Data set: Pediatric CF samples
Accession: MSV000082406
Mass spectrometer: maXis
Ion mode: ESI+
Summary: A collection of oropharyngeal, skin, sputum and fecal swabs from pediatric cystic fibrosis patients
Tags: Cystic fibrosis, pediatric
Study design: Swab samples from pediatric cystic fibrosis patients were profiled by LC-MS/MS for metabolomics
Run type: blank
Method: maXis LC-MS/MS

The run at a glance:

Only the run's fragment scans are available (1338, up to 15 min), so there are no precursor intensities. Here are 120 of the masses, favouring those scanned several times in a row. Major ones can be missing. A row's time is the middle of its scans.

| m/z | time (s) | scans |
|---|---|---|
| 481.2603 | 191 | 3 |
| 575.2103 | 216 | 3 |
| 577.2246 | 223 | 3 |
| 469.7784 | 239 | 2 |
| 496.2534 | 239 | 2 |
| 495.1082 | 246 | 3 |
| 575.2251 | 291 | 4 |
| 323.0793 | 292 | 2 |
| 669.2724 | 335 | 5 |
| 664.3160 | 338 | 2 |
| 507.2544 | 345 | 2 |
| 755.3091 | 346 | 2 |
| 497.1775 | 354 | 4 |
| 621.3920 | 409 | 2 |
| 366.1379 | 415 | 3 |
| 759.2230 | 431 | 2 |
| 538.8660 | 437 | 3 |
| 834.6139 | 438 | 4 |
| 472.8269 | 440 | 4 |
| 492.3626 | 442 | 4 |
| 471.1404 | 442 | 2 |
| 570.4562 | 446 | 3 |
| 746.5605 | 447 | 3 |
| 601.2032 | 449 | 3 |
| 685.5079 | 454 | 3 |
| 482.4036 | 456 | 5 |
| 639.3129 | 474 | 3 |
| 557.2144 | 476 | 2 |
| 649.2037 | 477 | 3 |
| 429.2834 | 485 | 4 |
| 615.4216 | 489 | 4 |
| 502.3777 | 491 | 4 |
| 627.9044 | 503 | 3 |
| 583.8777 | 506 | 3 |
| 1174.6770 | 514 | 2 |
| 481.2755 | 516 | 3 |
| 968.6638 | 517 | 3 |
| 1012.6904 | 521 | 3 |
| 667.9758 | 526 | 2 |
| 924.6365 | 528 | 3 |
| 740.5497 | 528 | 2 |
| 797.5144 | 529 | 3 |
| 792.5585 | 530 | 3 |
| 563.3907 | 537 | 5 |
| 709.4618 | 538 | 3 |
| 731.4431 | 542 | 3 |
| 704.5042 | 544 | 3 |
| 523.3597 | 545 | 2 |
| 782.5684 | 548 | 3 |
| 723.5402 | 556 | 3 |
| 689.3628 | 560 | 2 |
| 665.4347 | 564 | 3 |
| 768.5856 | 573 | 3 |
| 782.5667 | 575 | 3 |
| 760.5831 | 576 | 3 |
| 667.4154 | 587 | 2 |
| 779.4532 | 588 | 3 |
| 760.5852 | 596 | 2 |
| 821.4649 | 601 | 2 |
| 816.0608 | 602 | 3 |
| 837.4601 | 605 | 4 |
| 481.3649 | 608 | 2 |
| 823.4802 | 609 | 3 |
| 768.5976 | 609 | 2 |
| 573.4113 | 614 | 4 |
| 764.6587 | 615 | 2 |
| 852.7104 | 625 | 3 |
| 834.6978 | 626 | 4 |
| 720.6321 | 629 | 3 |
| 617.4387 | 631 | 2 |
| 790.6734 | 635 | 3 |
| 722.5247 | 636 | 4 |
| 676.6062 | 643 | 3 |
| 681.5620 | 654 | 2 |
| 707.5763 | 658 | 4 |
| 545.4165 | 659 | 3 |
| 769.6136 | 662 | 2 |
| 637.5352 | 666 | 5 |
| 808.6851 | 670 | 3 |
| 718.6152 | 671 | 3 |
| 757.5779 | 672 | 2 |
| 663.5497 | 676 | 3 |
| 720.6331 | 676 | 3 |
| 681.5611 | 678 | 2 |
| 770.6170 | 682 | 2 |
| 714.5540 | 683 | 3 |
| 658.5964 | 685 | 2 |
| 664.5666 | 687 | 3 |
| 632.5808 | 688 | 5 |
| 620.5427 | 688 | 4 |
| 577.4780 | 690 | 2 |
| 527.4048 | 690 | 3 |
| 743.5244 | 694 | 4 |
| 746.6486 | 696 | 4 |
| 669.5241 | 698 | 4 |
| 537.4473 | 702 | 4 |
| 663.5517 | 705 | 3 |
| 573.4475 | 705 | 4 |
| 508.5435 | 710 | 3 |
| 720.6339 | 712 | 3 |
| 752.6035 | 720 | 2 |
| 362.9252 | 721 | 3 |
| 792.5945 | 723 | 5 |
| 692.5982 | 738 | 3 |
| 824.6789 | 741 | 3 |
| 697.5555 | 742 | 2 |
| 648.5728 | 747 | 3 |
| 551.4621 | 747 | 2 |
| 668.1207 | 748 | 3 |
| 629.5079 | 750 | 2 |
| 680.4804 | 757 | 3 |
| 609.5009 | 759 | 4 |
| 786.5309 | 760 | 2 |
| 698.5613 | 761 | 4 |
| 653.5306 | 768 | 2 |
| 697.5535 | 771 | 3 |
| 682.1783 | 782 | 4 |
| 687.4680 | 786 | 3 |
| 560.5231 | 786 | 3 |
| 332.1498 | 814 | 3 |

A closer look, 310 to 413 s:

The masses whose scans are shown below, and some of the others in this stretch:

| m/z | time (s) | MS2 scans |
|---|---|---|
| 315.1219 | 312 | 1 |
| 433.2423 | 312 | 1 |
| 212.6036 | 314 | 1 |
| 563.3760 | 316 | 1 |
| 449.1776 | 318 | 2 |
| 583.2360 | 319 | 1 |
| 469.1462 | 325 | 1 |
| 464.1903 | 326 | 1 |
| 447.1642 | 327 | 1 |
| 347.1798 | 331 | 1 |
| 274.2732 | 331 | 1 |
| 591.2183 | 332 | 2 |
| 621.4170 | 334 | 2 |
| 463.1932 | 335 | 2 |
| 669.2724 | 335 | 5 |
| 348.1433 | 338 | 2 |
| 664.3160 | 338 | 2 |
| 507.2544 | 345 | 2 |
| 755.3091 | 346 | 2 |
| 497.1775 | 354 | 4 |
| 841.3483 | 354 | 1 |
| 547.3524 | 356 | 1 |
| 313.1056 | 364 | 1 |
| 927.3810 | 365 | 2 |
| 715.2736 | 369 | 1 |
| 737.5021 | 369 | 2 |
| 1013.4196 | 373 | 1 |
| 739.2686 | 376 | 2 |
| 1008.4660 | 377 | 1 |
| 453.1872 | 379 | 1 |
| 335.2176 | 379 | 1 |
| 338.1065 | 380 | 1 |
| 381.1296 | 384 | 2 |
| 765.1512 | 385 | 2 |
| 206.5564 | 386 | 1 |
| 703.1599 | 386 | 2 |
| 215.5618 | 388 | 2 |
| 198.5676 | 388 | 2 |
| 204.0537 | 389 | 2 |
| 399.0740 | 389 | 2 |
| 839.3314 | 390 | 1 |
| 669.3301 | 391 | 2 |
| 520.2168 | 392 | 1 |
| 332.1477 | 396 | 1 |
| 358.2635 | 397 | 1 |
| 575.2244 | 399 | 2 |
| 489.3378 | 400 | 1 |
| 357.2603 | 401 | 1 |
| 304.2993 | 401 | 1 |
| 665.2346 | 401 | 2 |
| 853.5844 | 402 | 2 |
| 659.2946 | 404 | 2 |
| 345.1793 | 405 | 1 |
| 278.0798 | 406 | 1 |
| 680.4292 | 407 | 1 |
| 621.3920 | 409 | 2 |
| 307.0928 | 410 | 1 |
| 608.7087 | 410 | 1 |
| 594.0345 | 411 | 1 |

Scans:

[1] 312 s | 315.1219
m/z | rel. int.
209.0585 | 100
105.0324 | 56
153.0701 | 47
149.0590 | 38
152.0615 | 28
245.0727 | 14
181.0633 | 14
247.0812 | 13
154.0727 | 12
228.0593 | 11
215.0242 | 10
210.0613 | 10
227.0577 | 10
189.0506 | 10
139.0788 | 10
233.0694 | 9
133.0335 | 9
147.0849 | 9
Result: Tentatively Diethylene glycol dibenzoate, O=C(OCCOCCOC(=O)c1ccccc1)c1ccccc1 or a related isomer (C18H18O5, [M+H]+).
Possible structures for C18H18O5 [M+H]+ (probability): Diethylene glycol dibenzoate, O=C(OCCOCCOC(=O)c1ccccc1)c1ccccc1: 43% | (2-methylpropan-2-yl)oxy 2-benzoylbenzenecarboperoxoate, CC(C)(C)OOOC(=O)c1ccccc1C(=O)c1ccccc1: 11% | something else: 46%
Assigned peaks: 105.0324 C7H5O+ | 149.0590 C9H9O2+ | 152.0615 C12H8+• | 153.0701 C12H9+ | 181.0633 C13H9O+ | 209.0585 C14H9O2+

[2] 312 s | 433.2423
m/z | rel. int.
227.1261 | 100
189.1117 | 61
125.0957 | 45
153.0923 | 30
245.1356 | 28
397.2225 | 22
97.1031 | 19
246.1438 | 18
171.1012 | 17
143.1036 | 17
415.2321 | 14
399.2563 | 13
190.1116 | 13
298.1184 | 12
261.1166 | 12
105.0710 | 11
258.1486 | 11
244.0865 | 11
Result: Tentative composition C21H37O9+.
Assigned peaks: 125.0957 C8H13O+ | 171.1012 C9H15O3+ | 189.1117 C9H17O4+ | 227.1261 C12H19O4+ | 397.2225 C21H33O7+ (2 H2O lost) | 415.2321 C21H35O8+ (H2O lost)

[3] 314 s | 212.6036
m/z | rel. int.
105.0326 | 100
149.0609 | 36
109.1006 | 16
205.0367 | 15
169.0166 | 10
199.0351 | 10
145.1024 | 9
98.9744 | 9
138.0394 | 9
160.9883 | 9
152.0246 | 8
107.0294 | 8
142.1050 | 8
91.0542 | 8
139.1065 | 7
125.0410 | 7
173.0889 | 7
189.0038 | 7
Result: Unassigned.

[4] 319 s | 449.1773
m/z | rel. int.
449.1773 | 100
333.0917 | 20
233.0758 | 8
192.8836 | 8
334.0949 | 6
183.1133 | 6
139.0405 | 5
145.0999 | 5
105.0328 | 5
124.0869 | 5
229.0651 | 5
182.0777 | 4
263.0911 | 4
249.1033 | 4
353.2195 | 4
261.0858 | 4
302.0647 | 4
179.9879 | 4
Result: Tentative composition C21H30NaO9+. A better scan would help confirm this.

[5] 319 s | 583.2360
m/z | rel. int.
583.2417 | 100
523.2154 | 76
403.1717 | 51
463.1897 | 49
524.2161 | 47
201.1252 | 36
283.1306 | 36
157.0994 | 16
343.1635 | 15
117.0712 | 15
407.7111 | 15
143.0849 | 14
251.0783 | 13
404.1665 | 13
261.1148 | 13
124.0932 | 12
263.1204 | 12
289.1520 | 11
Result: Losses from the precursor: C2H4O2 to 523.2154, C6H12O6 to 403.1717. Low-mass fragments fit 143.0849 C11H11+.

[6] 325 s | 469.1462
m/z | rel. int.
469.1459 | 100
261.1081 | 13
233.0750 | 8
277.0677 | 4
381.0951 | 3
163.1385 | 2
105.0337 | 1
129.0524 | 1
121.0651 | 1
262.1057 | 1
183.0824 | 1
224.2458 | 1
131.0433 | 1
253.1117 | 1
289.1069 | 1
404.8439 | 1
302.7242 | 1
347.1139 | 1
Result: Tentative composition C23H26NaO9+. A better scan would help confirm this.
Assigned peaks: 105.0337 C7H5O+ | 121.0651 C8H9O+ | 129.0524 C4H10NaO3+ | 261.1081 C13H18NaO4+ | 277.0677 C12H14NaO6+ | 289.1069 C16H17O5+ | 469.1459 C23H26NaO9+ (precursor)

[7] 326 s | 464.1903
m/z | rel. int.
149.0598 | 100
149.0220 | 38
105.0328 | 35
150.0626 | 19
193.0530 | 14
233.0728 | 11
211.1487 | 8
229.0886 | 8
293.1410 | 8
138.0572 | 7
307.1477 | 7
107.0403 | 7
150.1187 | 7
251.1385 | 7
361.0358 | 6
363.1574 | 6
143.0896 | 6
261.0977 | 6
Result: C23H30NO9+; most likely C23H26O9 as [M+NH4]+. No structure assigned. A better scan would help confirm this.
Possible structures for C23H26O9 [M+NH4]+ (probability): O=C(OCCOCCOC(=O)c1ccccc1C(=O)OCCOCCO)c1ccccc1 (in silico): 7% | O=C(OCCOCCOCCOCCOC(=O)c1ccccc1C(=O)O)c1ccccc1 (in silico): 7% | something else: 86%
Assigned peaks: 105.0328 C7H5O+ | 149.0220 C8H5O3+ | 149.0598 C9H9O2+

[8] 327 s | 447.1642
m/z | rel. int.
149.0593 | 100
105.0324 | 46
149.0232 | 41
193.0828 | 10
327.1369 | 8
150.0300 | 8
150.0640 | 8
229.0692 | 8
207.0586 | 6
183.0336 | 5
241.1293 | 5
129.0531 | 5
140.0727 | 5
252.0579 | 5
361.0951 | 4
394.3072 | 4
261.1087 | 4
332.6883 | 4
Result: Comes out with scan 7, and together they fit one molecule, C23H26O9, as [M+NH4]+ there and [M+H]+ here. So this ion is probably C23H27O9+.
Assigned peaks: 105.0324 C7H5O+ | 149.0232 C8H5O3+ | 149.0593 C9H9O2+ | 229.0692 C10H13O6+

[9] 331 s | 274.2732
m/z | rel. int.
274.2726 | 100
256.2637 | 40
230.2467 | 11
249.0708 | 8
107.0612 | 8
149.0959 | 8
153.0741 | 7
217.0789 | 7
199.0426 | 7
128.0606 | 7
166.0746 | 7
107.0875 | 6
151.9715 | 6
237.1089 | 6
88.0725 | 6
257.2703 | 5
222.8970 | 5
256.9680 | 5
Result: The ion is C16H36NO2+.

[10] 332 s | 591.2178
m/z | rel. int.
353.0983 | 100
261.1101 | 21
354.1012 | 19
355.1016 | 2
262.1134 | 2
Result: C31H36NaO10+; most likely C31H36O10 as [M+Na]+. No structure assigned.
Assigned peaks: 353.0983 C18H18NaO6+

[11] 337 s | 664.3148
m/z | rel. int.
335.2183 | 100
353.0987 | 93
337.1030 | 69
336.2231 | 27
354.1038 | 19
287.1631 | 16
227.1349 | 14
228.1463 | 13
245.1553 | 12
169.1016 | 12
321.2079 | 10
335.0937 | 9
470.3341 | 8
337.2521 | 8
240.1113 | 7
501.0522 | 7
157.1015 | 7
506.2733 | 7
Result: Tentative composition C30H50NO15+. This ion alone may not settle the call.

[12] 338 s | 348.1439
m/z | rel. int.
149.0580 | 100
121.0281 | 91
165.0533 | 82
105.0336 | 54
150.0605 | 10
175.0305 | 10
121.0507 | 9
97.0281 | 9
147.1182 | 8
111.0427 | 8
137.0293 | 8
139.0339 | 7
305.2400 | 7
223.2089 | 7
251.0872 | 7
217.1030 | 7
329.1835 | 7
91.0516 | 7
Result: Tentative composition C18H22NO6+. This ion alone may not settle the call.
Assigned peaks: 97.0281 C5H5O2+ | 105.0336 C7H5O+ | 111.0427 C6H7O2+ | 121.0281 C7H5O2+ | 165.0533 C9H9O3+

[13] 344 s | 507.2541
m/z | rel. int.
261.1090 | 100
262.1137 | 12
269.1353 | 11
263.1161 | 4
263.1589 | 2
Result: Not annotated.

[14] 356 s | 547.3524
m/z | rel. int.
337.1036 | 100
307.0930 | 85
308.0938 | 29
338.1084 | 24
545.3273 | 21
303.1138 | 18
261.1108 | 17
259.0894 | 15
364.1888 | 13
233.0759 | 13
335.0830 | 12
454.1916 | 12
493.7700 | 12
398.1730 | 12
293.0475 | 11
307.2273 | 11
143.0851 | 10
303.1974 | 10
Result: Low-mass fragments fit 143.0851 C11H11+.

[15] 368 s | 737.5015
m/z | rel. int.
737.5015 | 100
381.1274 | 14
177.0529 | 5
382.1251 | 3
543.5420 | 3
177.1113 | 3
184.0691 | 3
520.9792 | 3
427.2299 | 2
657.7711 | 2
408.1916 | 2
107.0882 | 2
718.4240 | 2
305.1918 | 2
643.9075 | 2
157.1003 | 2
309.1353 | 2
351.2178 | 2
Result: Tentative composition C36H74NaO13+. This ion alone may not settle the call.

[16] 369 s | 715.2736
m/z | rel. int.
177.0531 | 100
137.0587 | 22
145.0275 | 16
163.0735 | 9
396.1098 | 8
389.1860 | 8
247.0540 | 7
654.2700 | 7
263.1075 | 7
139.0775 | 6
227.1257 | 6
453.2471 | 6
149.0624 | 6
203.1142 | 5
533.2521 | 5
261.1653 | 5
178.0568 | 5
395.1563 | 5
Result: [M+H]+ of C40H42O12; best candidate, uncertain: COc1cc(C=CC(=O)OCC(Cc2ccc(O)c(OC)c2)C(COC(=O)C=Cc2ccc(O)c(OC)c2)Cc2ccc(O)c(OC)c2)ccc1O. Likely class: Dibenzylbutane lignans. A better scan would help confirm this.
Possible structures for C40H42O12 [M+H]+ (probability): COc1cc(C=CC(=O)OCC(Cc2ccc(O)c(OC)c2)C(COC(=O)C=Cc2ccc(O)c(OC)c2)Cc2ccc(O)c(OC)c2)ccc1O: 68% | COc1ccc(C=CC(=O)OCC(Cc2ccc(O)c(OC)c2)C(COC(=O)C=Cc2ccc(O)c(OC)c2)Cc2ccc(O)c(OC)c2)cc1O: 4% | something else: 28%
Assigned peaks: 137.0587 C8H9O2+ | 145.0275 C9H5O2+ | 177.0531 C10H9O3+ | 533.2521 C32H37O7+

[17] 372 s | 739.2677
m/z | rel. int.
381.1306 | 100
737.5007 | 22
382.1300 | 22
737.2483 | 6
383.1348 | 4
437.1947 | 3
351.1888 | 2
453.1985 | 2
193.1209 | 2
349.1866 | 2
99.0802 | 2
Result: The ion is C40H44NaO12+.
Assigned peaks: 382.1300 C27H19NaO+•

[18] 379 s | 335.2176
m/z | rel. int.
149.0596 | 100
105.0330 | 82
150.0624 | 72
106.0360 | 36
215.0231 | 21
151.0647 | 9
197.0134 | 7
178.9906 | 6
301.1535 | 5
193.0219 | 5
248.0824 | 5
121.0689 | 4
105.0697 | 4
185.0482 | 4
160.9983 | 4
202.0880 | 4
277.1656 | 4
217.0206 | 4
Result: The ion is C18H32NaO4+. This ion alone may not settle the call.
Assigned peaks: 105.0330 C7H5O+ | 105.0697 C8H9+ | 149.0596 C9H9O2+

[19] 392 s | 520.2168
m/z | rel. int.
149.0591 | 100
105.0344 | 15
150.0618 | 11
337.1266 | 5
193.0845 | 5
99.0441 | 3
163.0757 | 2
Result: C26H34NO10+; most likely C26H30O10 as [M+NH4]+. No structure assigned.
Possible structures for C26H30O10 [M+NH4]+ (probability): O=C(CCC(=O)OCCOCCOC(=O)c1ccccc1)OCCOCCOC(=O)c1ccccc1 (in silico): 23% | something else: 77%
Assigned peaks: 149.0591 C9H9O2+ | 193.0845 C11H13O3+ | 337.1266 C17H21O7+

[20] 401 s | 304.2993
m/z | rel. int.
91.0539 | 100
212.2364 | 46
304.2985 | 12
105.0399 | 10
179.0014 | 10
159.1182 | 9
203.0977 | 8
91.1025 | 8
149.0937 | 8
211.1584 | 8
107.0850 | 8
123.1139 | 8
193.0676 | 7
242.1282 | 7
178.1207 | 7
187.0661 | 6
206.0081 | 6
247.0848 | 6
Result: The ion is C21H38N+.
Assigned peaks: 91.0539 C7H7+ | 107.0850 C8H11+ | 212.2364 C14H30N+ (C7H8 lost) | 304.2985 C21H38N+ (precursor)

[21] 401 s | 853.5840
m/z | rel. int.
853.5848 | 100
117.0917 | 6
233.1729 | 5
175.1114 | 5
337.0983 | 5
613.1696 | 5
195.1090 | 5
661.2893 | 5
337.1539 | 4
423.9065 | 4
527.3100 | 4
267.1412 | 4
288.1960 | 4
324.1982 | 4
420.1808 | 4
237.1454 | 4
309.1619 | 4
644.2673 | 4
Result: Tentative composition C42H86NaO15+. This ion alone may not settle the call.

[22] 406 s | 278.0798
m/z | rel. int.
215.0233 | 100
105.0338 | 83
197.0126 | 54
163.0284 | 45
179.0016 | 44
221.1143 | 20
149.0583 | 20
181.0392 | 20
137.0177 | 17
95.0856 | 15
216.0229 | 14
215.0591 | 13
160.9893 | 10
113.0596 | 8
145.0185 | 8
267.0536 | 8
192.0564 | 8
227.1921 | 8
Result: Tentative formulas, best first: C9H16N3O5S+ 0.09. Low-mass fragments fit 113.0596 C6H9O2+, 95.0856 C7H11+.

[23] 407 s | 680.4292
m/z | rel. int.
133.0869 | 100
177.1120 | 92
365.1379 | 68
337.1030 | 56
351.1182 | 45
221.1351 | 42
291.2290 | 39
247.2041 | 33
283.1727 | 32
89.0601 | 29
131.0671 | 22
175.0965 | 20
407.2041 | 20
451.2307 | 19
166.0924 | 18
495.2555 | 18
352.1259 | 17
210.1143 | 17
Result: Low-mass fragments fit 89.0601 C4H9O2+.

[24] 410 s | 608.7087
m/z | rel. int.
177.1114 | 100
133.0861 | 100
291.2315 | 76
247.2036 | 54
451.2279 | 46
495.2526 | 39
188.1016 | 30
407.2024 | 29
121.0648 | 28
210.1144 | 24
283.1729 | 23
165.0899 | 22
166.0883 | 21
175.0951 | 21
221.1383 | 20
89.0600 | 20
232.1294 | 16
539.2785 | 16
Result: Low-mass fragments fit 133.0861 C6H13O3+, 121.0648 C8H9O+, 89.0600 C4H9O2+.

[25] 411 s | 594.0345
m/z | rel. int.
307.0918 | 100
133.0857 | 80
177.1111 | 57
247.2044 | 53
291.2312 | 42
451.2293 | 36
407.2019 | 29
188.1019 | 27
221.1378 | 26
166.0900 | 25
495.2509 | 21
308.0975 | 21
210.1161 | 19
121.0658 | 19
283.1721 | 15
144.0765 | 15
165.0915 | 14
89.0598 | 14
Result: Low-mass fragments fit 133.0857 C6H13O3+, 89.0598 C4H9O2+.

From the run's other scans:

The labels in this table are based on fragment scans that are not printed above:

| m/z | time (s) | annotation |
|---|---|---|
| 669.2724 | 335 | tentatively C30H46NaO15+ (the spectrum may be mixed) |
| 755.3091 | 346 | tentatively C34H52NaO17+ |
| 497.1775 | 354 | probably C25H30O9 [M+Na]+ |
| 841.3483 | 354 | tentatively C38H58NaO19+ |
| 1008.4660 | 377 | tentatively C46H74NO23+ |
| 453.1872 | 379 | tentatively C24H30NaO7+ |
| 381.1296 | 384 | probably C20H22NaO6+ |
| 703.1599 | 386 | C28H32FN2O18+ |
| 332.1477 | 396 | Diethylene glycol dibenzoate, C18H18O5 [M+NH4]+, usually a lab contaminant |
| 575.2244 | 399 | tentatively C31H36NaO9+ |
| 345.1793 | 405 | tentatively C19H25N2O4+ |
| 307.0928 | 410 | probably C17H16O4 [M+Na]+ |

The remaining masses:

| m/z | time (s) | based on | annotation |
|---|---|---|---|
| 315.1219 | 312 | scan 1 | tentatively Diethylene glycol dibenzoate or an isomer, C18H18O5 [M+H]+, usually a lab contaminant |
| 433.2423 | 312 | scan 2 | tentatively C21H37O9+ |
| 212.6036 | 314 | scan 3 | no label |
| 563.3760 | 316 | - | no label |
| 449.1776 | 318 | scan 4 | tentatively C21H30NaO9+ |
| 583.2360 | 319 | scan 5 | no label |
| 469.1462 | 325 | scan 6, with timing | probably [M+Na]+ of the molecule that gives 464.1903 (C23H26O9) |
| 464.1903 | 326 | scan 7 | probably C23H26O9 [M+NH4]+ |
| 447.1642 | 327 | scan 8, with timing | probably [M+H]+ of the molecule that gives 464.1903 (C23H26O9) |
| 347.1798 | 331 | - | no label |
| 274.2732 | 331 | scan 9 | probably C16H36NO2+ |
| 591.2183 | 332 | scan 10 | probably C31H36O10 [M+Na]+ |
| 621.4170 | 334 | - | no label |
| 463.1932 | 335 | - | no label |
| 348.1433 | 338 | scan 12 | tentatively C18H22NO6+ |
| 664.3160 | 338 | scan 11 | tentatively C30H50NO15+ |
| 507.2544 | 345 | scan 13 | no label |
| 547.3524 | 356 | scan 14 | no label |
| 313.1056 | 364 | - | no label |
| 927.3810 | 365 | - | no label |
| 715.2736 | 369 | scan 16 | tentatively COc1cc(C=CC(=O)OCC(Cc2ccc(O)c(OC)c2)C(COC(=O)C=Cc2ccc(O)c(OC)c2)Cc2ccc(O)c(OC)c2)ccc1O, C40H42O12 [M+H]+ |
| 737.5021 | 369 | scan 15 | tentatively C36H74NaO13+ |
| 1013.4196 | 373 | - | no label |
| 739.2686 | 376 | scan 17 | C40H44NaO12+ |
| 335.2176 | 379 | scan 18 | probably C18H32NaO4+ |
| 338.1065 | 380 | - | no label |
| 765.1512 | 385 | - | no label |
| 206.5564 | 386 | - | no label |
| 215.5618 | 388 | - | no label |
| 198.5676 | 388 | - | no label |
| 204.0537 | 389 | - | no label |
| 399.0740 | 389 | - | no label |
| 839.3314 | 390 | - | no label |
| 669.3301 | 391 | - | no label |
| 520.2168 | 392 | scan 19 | probably C26H30O10 [M+NH4]+ |
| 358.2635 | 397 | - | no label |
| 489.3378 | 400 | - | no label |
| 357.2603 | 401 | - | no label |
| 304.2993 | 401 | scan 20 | C21H38N+ |
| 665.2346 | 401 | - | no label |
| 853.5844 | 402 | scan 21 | tentatively C42H86NaO15+ |
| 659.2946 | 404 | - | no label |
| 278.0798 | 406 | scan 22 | no label |
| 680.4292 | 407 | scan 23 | no label |
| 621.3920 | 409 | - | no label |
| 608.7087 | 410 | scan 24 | no label |
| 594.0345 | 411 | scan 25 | no label |

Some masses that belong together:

- At 326 s, 3 masses probably come from one molecule, C23H26O9: 464.1903 [M+NH4]+, 447.1642 [M+H]+ and 469.1462 [M+Na]+.